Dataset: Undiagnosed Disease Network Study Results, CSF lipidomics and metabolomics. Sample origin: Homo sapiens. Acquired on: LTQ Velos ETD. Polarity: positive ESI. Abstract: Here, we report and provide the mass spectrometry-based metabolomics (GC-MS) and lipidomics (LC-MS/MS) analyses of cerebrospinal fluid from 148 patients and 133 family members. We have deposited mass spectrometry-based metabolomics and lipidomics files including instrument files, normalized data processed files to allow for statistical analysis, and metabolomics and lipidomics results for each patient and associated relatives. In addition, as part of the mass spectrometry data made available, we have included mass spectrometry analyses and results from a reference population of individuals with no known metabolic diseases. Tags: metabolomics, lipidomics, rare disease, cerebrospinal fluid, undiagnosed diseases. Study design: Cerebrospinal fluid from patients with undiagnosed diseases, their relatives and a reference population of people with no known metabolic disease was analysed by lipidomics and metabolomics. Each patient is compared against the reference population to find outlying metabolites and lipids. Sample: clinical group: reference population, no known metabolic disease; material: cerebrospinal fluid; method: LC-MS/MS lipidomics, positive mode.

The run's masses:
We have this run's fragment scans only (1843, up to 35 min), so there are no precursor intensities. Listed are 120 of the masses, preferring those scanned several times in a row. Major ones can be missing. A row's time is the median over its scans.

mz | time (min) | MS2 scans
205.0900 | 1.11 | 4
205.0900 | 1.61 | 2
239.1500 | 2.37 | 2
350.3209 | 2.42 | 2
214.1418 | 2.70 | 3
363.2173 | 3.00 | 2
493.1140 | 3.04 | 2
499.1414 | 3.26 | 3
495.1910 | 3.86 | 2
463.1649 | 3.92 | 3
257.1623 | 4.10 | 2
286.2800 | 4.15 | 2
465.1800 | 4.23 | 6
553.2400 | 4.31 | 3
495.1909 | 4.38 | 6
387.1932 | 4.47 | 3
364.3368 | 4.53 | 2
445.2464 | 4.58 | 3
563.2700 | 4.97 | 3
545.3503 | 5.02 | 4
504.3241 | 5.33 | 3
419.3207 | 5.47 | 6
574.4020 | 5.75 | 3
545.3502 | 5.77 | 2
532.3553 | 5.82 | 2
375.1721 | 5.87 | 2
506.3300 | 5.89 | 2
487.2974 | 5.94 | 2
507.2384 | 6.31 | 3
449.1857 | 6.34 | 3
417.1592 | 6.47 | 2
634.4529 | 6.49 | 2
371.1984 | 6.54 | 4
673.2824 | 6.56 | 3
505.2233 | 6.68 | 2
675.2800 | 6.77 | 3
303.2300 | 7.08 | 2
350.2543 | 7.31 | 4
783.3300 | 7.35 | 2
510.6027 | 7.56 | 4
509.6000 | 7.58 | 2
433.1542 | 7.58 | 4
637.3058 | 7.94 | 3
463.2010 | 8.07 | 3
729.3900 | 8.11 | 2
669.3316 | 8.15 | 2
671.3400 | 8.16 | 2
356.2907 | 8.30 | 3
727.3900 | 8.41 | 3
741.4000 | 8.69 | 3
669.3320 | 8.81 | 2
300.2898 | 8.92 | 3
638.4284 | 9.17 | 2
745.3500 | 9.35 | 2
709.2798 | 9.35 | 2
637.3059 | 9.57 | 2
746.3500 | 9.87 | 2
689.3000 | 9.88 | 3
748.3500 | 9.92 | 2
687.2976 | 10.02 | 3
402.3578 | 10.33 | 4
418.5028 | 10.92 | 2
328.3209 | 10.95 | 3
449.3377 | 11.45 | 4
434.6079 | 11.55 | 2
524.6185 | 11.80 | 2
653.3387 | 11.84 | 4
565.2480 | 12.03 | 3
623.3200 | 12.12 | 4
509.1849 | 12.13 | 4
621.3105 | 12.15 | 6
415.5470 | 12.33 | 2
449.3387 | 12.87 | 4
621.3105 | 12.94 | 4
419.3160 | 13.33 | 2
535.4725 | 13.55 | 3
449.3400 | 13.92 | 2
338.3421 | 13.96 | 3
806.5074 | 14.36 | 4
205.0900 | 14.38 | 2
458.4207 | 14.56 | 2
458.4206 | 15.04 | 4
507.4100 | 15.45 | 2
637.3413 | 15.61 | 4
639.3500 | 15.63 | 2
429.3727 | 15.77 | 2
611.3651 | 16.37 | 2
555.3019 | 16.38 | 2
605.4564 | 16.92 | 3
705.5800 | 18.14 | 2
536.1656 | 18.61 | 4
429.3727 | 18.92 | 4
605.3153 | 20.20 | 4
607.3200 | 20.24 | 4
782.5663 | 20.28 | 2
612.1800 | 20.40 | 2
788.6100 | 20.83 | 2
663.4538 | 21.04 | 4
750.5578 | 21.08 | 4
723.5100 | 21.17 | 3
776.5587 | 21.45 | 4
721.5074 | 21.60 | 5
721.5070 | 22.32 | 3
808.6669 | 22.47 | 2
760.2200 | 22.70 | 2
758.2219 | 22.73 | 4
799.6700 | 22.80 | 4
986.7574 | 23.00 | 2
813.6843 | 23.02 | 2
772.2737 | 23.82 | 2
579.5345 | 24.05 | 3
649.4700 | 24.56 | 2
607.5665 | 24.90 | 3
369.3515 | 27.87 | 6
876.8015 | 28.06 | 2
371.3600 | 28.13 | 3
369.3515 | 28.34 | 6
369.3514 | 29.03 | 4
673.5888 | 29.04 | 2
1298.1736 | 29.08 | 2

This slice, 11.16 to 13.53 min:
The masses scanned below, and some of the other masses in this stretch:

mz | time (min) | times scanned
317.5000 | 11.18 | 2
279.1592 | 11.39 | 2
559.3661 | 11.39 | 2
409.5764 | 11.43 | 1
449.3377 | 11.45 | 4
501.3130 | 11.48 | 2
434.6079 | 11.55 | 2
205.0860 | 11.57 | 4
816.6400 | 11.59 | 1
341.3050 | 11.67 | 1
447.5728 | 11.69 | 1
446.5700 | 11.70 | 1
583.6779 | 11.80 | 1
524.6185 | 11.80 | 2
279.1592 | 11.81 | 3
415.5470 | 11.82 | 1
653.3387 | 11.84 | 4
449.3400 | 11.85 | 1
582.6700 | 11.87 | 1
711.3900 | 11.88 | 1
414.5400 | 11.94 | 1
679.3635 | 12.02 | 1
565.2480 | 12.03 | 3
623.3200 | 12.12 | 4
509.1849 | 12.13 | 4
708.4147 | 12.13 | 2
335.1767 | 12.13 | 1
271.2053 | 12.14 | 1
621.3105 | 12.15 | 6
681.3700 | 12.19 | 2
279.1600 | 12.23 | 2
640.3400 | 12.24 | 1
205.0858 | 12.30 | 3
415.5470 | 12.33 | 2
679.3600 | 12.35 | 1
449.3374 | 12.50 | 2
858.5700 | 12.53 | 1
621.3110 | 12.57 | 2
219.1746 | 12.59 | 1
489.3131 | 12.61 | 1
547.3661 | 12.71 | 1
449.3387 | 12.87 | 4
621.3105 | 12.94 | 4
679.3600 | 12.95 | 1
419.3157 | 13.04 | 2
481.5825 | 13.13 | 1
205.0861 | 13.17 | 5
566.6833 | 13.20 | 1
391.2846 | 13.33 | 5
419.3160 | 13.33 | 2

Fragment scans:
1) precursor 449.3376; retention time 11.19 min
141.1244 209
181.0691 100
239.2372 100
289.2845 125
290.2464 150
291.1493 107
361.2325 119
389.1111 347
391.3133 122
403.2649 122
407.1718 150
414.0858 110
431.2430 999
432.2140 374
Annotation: Tentative composition C26H45N2O4+. A better scan would help confirm this. Much of the strong signal is not assigned to this ion.

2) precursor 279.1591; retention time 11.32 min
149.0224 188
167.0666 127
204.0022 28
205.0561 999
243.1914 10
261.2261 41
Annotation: Composition C16H23O4+; not identified further. Much of the strong signal is not assigned to this ion.

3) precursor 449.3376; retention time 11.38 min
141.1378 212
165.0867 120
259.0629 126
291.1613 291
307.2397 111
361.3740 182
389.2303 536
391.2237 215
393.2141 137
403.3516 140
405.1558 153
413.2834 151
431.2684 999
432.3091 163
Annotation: Tentative composition C26H45N2O4+. A better scan would help confirm this. Much of the strong signal is not assigned to this ion.

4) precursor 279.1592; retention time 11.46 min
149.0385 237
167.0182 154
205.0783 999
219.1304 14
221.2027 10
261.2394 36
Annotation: Composition C16H23O4+; not identified further. A better scan would help confirm this. Much of the strong signal is not assigned to this ion.

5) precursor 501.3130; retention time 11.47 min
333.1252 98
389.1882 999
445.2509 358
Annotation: Ion C30H46O4P+, likely [M+H]+ of C30H45O4P; structure open. Estimated probability 0.78.
Peak formulas, by exact mass: 333.1252: C18H22O4P+ | 389.1882: C22H30O4P+ | 445.2509: C26H38O4P+
Chance of each structure for C30H45O4P [M+H]+: 22% CC1c2cc(C(C)(C)C)cc(C(C)(C)C)c2OP(=O)(O)Oc2c1cc(C(C)(C)C)cc2C(C)(C)C | 6% Cc1c(C(C)(C)C)cc(C(C)(C)C)c2c1-c1c(C)c(C(C)(C)C)cc(C(C)(C)C)c1OP(=O)(O)O2 | 4% CC(C)(C)c1cc2c(c(C(C)(C)C)c1)OP(=O)(O)Oc1c(cc(C(C)(C)C)cc1C(C)(C)C)CC2 | 68% none of these

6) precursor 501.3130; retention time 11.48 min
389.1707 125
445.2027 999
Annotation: Tentative composition C30H46O4P+. A better scan would help confirm this. Much of the strong signal is not assigned to this ion.

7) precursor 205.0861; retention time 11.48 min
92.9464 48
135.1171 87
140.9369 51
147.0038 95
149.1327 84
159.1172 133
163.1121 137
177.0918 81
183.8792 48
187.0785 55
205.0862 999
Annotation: Tentative composition C12H13O3+. A better scan would help confirm this.

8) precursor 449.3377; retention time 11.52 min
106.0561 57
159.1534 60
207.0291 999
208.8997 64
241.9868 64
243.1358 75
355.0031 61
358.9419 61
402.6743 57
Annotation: Tentative composition C26H45N2O4+. A better scan would help confirm this. Much of the strong signal is not assigned to this ion.

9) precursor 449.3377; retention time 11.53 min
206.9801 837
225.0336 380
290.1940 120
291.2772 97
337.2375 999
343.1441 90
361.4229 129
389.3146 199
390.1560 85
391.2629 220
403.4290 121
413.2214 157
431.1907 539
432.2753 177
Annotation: Tentative composition C26H45N2O4+.

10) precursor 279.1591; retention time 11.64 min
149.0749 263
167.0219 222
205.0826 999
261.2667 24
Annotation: Composition C16H23O4+; not identified further. A better scan would help confirm this. Much of the strong signal is not assigned to this ion.

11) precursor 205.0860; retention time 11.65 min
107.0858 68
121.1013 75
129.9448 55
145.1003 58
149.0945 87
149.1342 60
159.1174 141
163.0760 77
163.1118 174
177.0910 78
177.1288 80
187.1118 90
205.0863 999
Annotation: Tentative composition C12H13O3+. A better scan would help confirm this.

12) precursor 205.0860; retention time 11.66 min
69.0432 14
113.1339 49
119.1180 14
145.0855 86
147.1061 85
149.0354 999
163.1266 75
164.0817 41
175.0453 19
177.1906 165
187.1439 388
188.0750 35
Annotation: Tentative composition C12H13O3+. A better scan would help confirm this. Much of the strong signal is not assigned to this ion.

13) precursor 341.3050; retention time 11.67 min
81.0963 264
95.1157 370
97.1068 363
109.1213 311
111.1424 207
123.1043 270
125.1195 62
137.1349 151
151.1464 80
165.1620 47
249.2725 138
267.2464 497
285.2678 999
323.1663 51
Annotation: Tentative composition C21H41O3+. A better scan would help confirm this. Much of the strong signal is not assigned to this ion.

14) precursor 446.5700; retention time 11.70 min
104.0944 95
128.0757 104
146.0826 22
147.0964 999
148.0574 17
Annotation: Likely siloxane background ion. A better scan would help confirm this. Estimated probability 0.93.

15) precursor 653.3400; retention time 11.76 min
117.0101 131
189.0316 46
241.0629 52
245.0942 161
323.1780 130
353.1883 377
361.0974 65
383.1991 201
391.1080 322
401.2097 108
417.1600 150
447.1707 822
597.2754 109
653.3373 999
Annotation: Tentative composition C34H55O8P2+. Estimated probability 0.57.
Peak formulas, by exact mass: 189.0316: C7H10O4P+ | 241.0629: C11H14O4P+ | 245.0942: C11H18O4P+ | 361.0974: C15H23O6P2+ | 383.1991: C20H32O5P+ | 391.1080: C16H25O7P2+ | 417.1600: C19H31O6P2+ | 447.1707: C20H33O7P2+ | 597.2754: C30H47O8P2+ | 653.3373: C34H55O8P2+ (precursor)

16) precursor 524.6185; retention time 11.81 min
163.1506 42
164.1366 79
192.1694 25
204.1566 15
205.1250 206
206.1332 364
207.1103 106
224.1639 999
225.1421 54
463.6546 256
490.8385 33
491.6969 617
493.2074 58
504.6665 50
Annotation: Likely inorganic or metal-containing ion. A better scan would help confirm this. Estimated probability 0.78.

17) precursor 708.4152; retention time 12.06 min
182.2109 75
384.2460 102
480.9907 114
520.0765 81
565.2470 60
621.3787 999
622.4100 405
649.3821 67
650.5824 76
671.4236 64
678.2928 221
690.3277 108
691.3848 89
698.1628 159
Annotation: No confident match or formula.

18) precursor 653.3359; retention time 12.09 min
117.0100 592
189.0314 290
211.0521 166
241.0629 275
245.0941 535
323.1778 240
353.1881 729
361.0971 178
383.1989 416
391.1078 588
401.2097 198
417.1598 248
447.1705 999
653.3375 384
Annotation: Tentative composition C34H55O8P2+. Estimated probability 0.57.
Peak formulas, by exact mass: 189.0314: C7H10O4P+ | 211.0521: C10H12O3P+ | 241.0629: C11H14O4P+ | 245.0941: C11H18O4P+ | 361.0971: C15H23O6P2+ | 383.1989: C20H32O5P+ | 391.1078: C16H25O7P2+ | 417.1598: C19H31O6P2+ | 447.1705: C20H33O7P2+ | 653.3375: C34H55O8P2+ (precursor)

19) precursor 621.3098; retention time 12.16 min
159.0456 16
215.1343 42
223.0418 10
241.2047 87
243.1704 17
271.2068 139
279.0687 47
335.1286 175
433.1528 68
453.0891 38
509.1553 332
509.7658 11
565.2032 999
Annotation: Composition C33H51O7P2+; not identified further. A better scan would help confirm this. Much of the strong signal is not assigned to this ion.

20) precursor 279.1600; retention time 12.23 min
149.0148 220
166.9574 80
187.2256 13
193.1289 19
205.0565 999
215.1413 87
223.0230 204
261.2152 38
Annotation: Composition C16H23O4+; not identified further. A better scan would help confirm this. Much of the strong signal is not assigned to this ion.

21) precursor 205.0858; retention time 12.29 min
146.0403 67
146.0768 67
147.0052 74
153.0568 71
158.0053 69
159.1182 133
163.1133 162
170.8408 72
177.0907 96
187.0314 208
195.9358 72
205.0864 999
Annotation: Tentative composition C12H13O3+. A better scan would help confirm this.

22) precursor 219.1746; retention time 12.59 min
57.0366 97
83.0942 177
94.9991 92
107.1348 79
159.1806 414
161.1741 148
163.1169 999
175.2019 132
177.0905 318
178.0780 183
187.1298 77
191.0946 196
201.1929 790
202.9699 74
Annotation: Tentative composition C15H23O+. A better scan would help confirm this. Much of the strong signal is not assigned to this ion.

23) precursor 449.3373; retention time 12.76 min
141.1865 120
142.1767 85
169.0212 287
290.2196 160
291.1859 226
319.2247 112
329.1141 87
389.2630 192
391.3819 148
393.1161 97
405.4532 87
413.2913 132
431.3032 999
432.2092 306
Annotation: Tentative composition C26H45N2O4+. A better scan would help confirm this. Estimated probability 0.79.
Peak formulas, by exact mass: 319.2247: C20H31O3+
Chance of each structure for C26H41NO4 [M+NH4]+: 25% 4-(octadecanoylcarbamoyl)benzoic acid, CCCCCCCCCCCCCCCCCC(=O)NC(=O)c1ccc(C(=O)O)cc1 | 75% none of these

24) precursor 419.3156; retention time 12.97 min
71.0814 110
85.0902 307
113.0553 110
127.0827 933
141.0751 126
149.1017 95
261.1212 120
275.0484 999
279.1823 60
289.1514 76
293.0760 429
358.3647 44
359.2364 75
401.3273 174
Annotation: Composition C26H43O4+; not identified further. A better scan would help confirm this. Much of the strong signal is not assigned to this ion.

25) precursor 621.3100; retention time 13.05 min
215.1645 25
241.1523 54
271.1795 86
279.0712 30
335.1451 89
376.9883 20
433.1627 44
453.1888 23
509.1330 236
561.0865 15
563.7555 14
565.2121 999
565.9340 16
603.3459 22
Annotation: Composition C33H51O7P2+; not identified further. A better scan would help confirm this. Much of the strong signal is not assigned to this ion.

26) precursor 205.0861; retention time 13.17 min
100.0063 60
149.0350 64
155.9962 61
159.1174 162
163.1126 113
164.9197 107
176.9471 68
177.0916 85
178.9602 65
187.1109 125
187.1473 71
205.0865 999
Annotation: Tentative composition C12H13O3+. A better scan would help confirm this.

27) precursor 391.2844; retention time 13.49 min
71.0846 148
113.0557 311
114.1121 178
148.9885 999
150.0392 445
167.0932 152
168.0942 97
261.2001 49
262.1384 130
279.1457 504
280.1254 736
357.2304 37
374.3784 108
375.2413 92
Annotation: Tentative composition C24H39O4+. Much of the strong signal is not assigned to this ion.

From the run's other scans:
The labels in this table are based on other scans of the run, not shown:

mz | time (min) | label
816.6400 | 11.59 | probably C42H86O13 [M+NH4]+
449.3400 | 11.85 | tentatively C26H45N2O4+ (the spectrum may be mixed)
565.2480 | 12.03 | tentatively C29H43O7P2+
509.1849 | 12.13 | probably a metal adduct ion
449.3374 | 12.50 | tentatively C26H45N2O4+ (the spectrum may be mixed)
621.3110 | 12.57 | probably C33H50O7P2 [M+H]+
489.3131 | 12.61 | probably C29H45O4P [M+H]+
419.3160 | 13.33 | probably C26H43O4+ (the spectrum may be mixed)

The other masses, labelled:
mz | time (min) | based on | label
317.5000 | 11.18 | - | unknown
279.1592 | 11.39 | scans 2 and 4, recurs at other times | probably C16H23O4+ (the spectrum may be mixed) (perhaps background, or a peak's tail)
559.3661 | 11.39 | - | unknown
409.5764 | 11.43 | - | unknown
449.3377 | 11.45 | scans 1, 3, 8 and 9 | tentatively C26H45N2O4+ (the spectrum may be mixed)
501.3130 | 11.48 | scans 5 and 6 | probably C30H45O4P [M+H]+
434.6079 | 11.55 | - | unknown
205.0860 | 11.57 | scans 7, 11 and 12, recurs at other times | tentatively C12H13O3+ (perhaps background, or a peak's tail)
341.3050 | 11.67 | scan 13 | tentatively C21H41O3+ (the spectrum may be mixed)
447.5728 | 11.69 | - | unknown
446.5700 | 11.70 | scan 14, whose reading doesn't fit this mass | unknown
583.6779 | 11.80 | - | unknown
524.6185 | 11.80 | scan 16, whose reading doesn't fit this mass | unknown
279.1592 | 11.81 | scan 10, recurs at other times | probably C16H23O4+ (the spectrum may be mixed) (perhaps background, or a peak's tail)
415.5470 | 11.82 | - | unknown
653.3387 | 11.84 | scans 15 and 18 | tentatively C34H55O8P2+
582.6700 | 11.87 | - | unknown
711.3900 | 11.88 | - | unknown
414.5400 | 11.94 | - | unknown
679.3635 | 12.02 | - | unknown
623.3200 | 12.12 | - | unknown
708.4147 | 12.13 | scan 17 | unknown
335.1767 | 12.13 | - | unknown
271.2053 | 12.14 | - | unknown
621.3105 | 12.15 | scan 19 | probably C33H51O7P2+ (the spectrum may be mixed)
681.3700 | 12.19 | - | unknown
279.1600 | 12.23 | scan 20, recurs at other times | probably C16H23O4+ (the spectrum may be mixed) (perhaps background, or a peak's tail)
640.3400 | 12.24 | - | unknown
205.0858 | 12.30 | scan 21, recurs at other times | tentatively C12H13O3+ (perhaps background, or a peak's tail)
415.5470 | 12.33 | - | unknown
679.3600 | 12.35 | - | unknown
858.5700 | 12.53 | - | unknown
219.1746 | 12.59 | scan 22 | tentatively C15H23O+ (the spectrum may be mixed)
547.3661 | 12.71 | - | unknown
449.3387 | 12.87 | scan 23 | tentatively C26H45N2O4+
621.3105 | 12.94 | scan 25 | probably C33H51O7P2+ (the spectrum may be mixed)
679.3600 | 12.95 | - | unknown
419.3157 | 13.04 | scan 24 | probably C26H43O4+ (the spectrum may be mixed)
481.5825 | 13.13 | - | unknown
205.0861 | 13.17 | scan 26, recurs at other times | tentatively C12H13O3+ (perhaps background, or a peak's tail)
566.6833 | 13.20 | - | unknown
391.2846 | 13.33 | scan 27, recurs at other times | tentatively C24H39O4+ (the spectrum may be mixed) (perhaps background, or a peak's tail)